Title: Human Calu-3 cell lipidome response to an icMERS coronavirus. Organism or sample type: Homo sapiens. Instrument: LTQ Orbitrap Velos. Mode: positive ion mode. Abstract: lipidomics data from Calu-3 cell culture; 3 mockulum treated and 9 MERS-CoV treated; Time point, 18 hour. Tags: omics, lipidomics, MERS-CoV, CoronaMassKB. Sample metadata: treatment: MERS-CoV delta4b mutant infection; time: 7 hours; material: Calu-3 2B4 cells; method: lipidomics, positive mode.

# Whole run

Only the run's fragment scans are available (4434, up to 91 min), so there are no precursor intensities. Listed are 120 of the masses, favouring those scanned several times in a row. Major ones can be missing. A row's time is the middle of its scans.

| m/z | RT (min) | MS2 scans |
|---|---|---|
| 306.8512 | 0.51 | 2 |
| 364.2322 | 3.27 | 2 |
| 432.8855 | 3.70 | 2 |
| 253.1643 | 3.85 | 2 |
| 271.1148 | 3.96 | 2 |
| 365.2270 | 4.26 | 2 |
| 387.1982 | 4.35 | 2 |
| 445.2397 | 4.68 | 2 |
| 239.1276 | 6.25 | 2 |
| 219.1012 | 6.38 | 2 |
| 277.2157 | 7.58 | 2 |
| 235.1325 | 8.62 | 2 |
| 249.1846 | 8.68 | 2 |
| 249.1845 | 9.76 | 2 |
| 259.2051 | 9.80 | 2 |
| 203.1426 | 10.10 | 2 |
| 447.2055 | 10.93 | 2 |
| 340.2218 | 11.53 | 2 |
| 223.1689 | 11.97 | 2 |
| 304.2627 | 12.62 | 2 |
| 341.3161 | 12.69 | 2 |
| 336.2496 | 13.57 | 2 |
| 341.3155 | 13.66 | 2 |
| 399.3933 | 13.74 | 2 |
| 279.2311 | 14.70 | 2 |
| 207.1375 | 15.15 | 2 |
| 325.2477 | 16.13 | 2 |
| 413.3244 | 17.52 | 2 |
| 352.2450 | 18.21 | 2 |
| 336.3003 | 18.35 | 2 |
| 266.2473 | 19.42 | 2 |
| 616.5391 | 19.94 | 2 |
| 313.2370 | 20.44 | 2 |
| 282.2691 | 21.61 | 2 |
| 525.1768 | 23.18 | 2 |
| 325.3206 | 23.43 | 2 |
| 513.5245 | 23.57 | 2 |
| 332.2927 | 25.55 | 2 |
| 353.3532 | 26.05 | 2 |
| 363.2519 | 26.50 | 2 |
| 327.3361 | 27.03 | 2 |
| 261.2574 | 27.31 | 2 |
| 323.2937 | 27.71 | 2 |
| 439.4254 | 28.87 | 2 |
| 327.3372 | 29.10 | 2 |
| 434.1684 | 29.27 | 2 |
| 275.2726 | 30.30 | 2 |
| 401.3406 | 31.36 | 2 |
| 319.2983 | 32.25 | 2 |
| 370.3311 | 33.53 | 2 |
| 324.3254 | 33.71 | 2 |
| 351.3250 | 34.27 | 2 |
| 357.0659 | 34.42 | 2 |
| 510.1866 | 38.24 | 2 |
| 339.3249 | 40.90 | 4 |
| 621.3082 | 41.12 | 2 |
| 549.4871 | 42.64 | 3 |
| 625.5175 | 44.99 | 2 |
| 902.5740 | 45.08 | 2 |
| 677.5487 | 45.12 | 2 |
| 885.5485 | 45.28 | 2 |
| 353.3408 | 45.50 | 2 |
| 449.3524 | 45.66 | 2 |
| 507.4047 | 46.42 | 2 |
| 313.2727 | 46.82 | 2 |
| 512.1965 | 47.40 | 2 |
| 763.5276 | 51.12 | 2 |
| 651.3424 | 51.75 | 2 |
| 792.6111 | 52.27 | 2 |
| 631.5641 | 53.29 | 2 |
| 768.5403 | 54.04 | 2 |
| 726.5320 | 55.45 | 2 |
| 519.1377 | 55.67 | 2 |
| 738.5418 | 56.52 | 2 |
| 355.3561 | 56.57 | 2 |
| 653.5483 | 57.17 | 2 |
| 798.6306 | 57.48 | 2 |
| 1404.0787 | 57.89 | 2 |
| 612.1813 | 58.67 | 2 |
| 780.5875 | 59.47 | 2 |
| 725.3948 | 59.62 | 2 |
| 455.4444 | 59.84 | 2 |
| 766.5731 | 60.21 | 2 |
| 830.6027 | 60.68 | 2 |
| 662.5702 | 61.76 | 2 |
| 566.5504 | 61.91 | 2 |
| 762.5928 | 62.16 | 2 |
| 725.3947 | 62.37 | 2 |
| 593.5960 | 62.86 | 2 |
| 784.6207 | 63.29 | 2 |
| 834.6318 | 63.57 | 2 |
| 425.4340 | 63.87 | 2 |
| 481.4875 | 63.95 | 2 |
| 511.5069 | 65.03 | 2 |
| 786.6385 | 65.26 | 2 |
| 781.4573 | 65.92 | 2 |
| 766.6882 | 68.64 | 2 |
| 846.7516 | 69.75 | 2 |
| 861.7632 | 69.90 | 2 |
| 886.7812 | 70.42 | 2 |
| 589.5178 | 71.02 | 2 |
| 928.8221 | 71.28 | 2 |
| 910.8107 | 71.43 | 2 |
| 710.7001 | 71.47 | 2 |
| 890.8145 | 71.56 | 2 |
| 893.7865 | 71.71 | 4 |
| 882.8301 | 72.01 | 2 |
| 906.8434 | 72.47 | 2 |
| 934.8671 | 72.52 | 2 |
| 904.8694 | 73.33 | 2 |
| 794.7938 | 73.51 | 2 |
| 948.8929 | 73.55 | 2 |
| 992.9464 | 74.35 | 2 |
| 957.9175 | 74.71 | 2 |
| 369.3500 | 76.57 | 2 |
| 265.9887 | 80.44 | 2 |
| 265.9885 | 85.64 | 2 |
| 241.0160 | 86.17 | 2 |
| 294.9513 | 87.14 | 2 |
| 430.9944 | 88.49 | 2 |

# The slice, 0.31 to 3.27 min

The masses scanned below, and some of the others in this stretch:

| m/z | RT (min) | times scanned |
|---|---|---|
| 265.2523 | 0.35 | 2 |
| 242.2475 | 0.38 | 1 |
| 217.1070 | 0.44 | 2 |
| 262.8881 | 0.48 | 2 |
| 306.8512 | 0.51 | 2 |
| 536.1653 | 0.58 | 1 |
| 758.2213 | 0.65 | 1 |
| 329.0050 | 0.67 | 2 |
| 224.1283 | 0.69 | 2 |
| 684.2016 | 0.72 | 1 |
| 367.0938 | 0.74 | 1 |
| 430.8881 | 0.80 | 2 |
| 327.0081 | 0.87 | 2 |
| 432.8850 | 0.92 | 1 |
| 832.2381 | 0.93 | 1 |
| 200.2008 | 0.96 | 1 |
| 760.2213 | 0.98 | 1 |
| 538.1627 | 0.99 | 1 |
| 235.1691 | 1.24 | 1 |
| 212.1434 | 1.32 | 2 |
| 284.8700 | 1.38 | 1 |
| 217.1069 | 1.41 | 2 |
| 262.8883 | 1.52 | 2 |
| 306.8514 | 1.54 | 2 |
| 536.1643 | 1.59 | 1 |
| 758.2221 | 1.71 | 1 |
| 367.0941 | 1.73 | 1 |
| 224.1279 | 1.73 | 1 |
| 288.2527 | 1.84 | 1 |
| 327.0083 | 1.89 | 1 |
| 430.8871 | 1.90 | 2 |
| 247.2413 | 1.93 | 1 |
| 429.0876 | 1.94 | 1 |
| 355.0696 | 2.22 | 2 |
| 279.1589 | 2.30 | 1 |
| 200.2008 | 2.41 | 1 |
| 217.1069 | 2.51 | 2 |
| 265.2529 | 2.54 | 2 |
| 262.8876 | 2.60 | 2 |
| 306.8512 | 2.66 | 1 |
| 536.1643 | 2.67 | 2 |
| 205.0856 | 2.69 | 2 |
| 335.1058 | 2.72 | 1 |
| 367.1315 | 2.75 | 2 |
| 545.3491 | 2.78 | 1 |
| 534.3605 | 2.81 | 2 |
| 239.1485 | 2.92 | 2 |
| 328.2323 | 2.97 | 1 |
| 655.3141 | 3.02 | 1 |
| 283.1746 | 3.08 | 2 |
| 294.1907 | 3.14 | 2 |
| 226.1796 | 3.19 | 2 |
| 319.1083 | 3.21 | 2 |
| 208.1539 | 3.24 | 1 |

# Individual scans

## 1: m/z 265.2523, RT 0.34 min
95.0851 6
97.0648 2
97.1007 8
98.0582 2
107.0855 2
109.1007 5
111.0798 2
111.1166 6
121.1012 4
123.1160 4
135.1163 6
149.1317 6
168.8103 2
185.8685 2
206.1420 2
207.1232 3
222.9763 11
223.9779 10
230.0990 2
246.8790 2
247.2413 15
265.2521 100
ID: The ion is C18H33O+. Confidence 1.00.
Peaks:
- 265.2521 C18H33O+ precursor
- 247.2413 C18H31+ loss of H2O
- 149.1317 C11H17+ loss of C7H16O
- 135.1163 C10H15+ loss of C8H18O
- 123.1160 C9H15+ loss of C9H18O
- 121.1012 C9H13+ loss of C9H20O
- 111.1166 C8H15+ loss of C10H18O
- 111.0798 C7H11O+ loss of C11H22
- 109.1007 C8H13+ loss of C10H20O
- 107.0855 C8H11+ loss of C10H22O
- 97.1007 C7H13+ loss of C11H20O
- 97.0648 C6H9O+ loss of C12H24
- 95.0851 C7H11+ loss of C11H22O

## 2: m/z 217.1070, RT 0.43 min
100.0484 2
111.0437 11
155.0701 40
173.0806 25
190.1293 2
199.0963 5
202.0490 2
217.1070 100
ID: Formula C10H16O5 ([M+H]+), rings plus double bonds: 3. No structure assigned.
Peaks:
- 217.1070 C10H17O5+ precursor
- 199.0963 C10H15O4+ loss of H2O
- 173.0806 C8H13O4+ loss of C2H4O
- 155.0701 C8H11O3+ loss of C2H6O2
- 111.0437 C6H7O2+ loss of C4H10O3

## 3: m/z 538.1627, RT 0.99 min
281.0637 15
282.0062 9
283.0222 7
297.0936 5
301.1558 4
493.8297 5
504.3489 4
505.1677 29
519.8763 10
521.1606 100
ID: Ranked ion formulas (unconfirmed): C27H28N3O7S+ 0.11.

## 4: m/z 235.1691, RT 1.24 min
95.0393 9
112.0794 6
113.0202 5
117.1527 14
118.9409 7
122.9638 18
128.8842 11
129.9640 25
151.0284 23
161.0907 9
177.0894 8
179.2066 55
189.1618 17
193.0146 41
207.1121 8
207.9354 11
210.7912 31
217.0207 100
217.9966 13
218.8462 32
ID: Tentative composition C15H23O2+. This scan alone may not settle the call. Much of the strong signal is not assigned to this ion.

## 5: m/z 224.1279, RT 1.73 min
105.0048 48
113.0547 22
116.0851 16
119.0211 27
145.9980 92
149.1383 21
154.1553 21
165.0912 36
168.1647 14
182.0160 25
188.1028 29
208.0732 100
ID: Tentative composition C12H18NO3+. This scan alone may not settle the call.

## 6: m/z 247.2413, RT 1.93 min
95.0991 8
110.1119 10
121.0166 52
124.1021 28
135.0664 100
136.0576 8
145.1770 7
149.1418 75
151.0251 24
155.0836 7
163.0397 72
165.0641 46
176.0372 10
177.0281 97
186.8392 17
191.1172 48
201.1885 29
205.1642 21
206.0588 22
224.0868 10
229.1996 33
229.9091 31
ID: Tentative composition C18H31+. Possibly formed in the source. Much of the strong signal is not assigned to this ion.

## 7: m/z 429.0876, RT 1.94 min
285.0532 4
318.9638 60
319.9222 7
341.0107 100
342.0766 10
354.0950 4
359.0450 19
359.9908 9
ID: Reads as siloxane background ion. This scan alone may not settle the call. Confidence 0.93.

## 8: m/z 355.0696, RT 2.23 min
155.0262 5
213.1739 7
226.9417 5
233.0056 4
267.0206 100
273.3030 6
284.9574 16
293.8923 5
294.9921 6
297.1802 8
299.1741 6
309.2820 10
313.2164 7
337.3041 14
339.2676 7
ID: Reads as siloxane background ion. This scan alone may not settle the call. Confidence 0.93.

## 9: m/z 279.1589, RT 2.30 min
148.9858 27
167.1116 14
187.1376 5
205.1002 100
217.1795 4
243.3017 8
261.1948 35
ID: Tentative composition C16H23O4+. This scan alone may not settle the call.

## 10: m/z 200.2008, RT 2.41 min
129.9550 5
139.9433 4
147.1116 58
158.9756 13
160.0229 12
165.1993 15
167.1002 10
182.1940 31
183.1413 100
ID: Tentative composition C12H26NO+. This scan alone may not settle the call. Much of the strong signal is not assigned to this ion.

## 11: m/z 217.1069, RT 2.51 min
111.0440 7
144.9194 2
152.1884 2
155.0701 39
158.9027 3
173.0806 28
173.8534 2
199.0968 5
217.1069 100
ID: Ion C10H17O5+; neutral C10H16O5, RDBE 3; structure open.
Peaks:
- 217.1069 C10H17O5+ precursor
- 199.0968 C10H15O4+ loss of H2O
- 173.0806 C8H13O4+ loss of C2H4O
- 155.0701 C8H11O3+ loss of C2H6O2
- 111.0440 C6H7O2+ loss of C4H10O3

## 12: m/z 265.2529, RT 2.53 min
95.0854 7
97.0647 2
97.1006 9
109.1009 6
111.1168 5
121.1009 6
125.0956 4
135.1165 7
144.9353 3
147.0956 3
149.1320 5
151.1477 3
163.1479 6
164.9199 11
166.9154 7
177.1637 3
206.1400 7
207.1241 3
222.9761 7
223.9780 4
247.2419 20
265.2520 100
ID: The ion is C18H33O+. Confidence 0.92.
Peaks:
- 265.2520 C18H33O+ precursor
- 247.2419 C18H31+ loss of H2O
- 177.1637 C13H21+ loss of C5H12O
- 163.1479 C12H19+ loss of C6H14O
- 151.1477 C11H19+ loss of C7H14O
- 149.1320 C11H17+ loss of C7H16O
- 135.1165 C10H15+ loss of C8H18O
- 125.0956 C8H13O+ loss of C10H20
- 121.1009 C9H13+ loss of C9H20O
- 111.1168 C8H15+ loss of C10H18O
- 109.1009 C8H13+ loss of C10H20O
- 97.1006 C7H13+ loss of C11H20O
- 97.0647 C6H9O+ loss of C12H24
- 95.0854 C7H11+ loss of C11H22O

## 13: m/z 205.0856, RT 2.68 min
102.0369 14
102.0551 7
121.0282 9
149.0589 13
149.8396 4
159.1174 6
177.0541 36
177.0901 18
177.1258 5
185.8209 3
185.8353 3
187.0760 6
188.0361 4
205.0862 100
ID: The ion is C12H13O3+. Confidence 0.99.
Ranked candidates for C12H14O4 [M+H-H2O]+:
- 4-(4-ethoxyphenyl)-4-oxobutanoic acid, CCOc1ccc(C(=O)CCC(=O)O)cc1, p=0.33
- other, p=0.67
Peaks:
- 205.0862 C12H13O3+ precursor
- 187.0760 C12H11O2+ loss of H2O
- 177.0901 C11H13O2+ loss of CO
- 177.0541 C10H9O3+ loss of C2H4
- 149.0589 C9H9O2+ loss of C3H4O
- 121.0282 C7H5O2+ loss of C5H8O

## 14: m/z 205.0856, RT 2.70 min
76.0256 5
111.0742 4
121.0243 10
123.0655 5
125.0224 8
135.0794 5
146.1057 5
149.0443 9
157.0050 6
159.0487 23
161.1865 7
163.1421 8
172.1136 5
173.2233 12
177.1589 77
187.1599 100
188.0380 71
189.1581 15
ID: The ion is C12H13O3+. This scan alone may not settle the call. Much of the strong signal is not assigned to this ion.

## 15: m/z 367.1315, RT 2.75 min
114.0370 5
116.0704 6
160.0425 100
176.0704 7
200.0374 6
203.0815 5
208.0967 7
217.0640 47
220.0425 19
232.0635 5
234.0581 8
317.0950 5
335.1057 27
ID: [M+H]+ of C17H22N2O5S, probably COC(=O)C(NC(=O)Cc1ccccc1)C1NC(C(=O)O)C(C)(C)S1. Confidence 0.72. Class: Carboxylic acids and derivatives.
Ranked candidates for C17H22N2O5S [M+H]+:
- COC(=O)C(NC(=O)Cc1ccccc1)C1NC(C(=O)O)C(C)(C)S1, p=0.72
- other, p=0.28
Peaks:
- 335.1057 C16H19N2O4S+ loss of CH4O
- 317.0950 C16H17N2O3S+
- 234.0581 C12H12NO2S+ loss of C5H11NO3
- 232.0635 C9H14NO4S+ (*C(C(=O)OC)C1NC(C(=O)O)C(C)(C)S1)
- 220.0425 C11H10NO2S+ loss of C6H13NO3
- 208.0967 C11H14NO3+ (*C(NC(=O)Cc1ccccc1)C(=O)OC)
- 203.0815 C11H11N2O2+ loss of C6H12O3S
- 200.0374 C8H10NO3S+ loss of C9H13NO2
- 176.0704 C10H10NO2+ loss of C7H13NO3S
- 160.0425 C6H10NO2S+ (*C1NC(C(=O)O)C(C)(C)S1)
- 116.0704 C5H10NO2+
- 114.0370 C5H8NS+

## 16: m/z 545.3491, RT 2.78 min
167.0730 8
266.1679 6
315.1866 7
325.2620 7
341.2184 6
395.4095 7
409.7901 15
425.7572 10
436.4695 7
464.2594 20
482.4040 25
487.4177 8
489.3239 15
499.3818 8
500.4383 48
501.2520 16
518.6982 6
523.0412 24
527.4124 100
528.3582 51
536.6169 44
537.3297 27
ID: Tentative composition C31H50N2O4P+. Another ion of the same compound would help confirm this. Much of the strong signal is not assigned to this ion.

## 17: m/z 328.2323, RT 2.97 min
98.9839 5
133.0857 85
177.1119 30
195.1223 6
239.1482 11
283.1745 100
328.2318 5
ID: C14H34NO7+; most likely C14H30O7 as [M+NH4]+. No structure assigned. Confidence 0.81.
Ranked candidates for C14H30O7 [M+NH4]+:
- CCOCCOCCOCCOCCOCCOCCO, p=0.47
- other, p=0.53
Peaks:
- 328.2318 C14H34NO7+ precursor
- 283.1745 C12H27O7+ loss of C2H7N
- 239.1482 C10H23O6+ loss of C4H11NO
- 195.1223 C8H19O5+ loss of C6H15NO2
- 177.1119 C8H17O4+
- 133.0857 C6H13O3+

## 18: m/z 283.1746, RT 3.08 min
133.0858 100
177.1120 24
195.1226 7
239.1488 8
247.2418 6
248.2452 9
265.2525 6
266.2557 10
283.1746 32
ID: Best structure, with high confidence: Hexaethylene glycol, OCCOCCOCCOCCOCCOCCO (C12H26O7, [M+H]+). Confidence 0.94.
Ranked candidates for C12H26O7 [M+H]+:
- Hexaethylene glycol, OCCOCCOCCOCCOCCOCCO, p=0.94
- other, p=0.06
Peaks:
- 283.1746 C12H27O7+ precursor
- 239.1488 C10H23O6+ loss of C2H4O
- 195.1226 C8H19O5+ (*OCCOCCOCCOCCO)
- 177.1120 C8H17O4+ (*CCOCCOCCOCCO)
- 133.0858 C6H13O3+ (*CCOCCOCCO)

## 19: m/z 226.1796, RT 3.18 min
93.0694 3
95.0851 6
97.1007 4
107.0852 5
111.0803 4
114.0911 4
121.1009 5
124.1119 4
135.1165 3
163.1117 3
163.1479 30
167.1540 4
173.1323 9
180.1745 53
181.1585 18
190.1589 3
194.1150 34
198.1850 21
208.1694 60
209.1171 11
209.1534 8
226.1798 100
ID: The ion is C13H24NO2+. Confidence 1.00.
Peaks:
- 226.1798 C13H24NO2+ precursor
- 209.1534 C13H21O2+ loss of NH3
- 208.1694 C13H22NO+ loss of H2O
- 198.1850 C12H24NO+ loss of CO
- 190.1589 C13H20N+ loss of 2 H2O
- 181.1585 C12H21O+ loss of CH3NO
- 180.1745 C12H22N+ loss of CH2O2
- 173.1323 C13H17+ loss of 2 H2O + NH3
- 163.1479 C12H19+ loss of CH5NO2
- 163.1117 C11H15O+
- 135.1165 C10H15+ loss of C3H9NO2
- 124.1119 C8H14N+ loss of C5H10O2
- 121.1009 C9H13+ loss of C4H11NO2
- 114.0911 C6H12NO+ loss of C7H12O
- 111.0803 C7H11O+ loss of C6H13NO
- 107.0852 C8H11+ loss of C5H13NO2
- 97.1007 C7H13+ loss of C6H11NO2
- 95.0851 C7H11+ loss of C6H13NO2
- 93.0694 C7H9+ loss of C6H15NO2

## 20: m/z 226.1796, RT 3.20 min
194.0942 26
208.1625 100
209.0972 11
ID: The ion is C13H24NO2+. Another ion of the same compound would help confirm this. Much of the strong signal is not assigned to this ion.

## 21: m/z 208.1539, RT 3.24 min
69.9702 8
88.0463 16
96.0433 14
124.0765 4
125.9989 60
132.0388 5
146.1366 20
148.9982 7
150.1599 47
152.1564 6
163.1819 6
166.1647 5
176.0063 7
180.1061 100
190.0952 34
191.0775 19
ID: Tentative composition C9H22NO4+. This scan alone may not settle the call. Much of the strong signal is not assigned to this ion.

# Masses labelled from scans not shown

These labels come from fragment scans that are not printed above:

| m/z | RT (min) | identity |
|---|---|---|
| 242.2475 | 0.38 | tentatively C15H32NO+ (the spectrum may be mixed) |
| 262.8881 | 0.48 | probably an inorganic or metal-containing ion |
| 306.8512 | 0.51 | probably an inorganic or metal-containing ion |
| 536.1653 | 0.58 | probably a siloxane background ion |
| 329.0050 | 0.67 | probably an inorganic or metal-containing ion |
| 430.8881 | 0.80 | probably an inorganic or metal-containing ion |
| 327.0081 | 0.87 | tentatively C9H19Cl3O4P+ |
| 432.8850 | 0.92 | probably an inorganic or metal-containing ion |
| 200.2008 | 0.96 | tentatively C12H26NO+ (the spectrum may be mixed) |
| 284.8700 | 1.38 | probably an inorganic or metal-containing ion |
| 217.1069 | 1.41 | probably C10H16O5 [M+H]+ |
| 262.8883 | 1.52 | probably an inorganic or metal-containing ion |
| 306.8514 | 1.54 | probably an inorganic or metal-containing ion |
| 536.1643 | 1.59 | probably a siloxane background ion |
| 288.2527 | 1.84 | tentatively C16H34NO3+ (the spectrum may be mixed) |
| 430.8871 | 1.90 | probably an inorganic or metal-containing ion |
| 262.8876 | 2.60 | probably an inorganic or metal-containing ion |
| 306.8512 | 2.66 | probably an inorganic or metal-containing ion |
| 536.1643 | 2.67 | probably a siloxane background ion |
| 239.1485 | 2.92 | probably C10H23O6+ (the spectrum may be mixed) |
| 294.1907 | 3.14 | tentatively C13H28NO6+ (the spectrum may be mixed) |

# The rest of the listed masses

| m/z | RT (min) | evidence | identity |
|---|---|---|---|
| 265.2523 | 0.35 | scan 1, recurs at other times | C18H33O+ (perhaps background, or a peak's tail) |
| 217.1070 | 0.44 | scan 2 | probably C10H16O5 [M+H]+ |
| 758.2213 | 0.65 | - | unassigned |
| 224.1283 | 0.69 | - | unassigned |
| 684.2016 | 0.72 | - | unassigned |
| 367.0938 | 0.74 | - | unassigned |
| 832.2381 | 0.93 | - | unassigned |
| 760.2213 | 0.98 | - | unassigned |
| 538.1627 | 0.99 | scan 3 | unassigned |
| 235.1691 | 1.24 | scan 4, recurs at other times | tentatively C15H23O2+ (the spectrum may be mixed) (perhaps background, or a peak's tail) |
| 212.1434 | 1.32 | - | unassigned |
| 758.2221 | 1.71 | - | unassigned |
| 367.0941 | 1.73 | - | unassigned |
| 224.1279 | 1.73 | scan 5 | tentatively C12H18NO3+ |
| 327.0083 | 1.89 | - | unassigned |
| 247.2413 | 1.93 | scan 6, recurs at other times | tentatively C18H31+ (the spectrum may be mixed) (perhaps background, or a peak's tail) |
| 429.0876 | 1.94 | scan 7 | probably a siloxane background ion |
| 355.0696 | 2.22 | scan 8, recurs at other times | probably a siloxane background ion (perhaps background, or a peak's tail) |
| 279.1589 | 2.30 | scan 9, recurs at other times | tentatively C16H23O4+ (perhaps background, or a peak's tail) |
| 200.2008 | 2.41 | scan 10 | tentatively C12H26NO+ (the spectrum may be mixed) |
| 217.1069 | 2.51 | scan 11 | C10H17O5+ |
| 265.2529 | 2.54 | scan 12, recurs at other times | C18H33O+ (perhaps background, or a peak's tail) |
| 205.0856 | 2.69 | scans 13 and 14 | C12H13O3+ |
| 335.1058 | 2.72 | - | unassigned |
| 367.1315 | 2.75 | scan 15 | likely COC(=O)C(NC(=O)Cc1ccccc1)C1NC(C(=O)O)C(C)(C)S1, C17H22N2O5S [M+H]+ |
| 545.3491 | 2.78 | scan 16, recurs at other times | tentatively C31H50N2O4P+ (the spectrum may be mixed) (perhaps background, or a peak's tail) |
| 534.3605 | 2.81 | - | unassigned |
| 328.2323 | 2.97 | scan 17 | probably C14H30O7 [M+NH4]+ |
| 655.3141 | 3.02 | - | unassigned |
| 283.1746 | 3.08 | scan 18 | Hexaethylene glycol, C12H26O7 [M+H]+, usually a lab contaminant |
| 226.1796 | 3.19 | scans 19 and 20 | C13H24NO2+ |
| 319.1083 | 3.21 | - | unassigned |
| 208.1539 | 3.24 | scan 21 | tentatively C9H22NO4+ (the spectrum may be mixed) |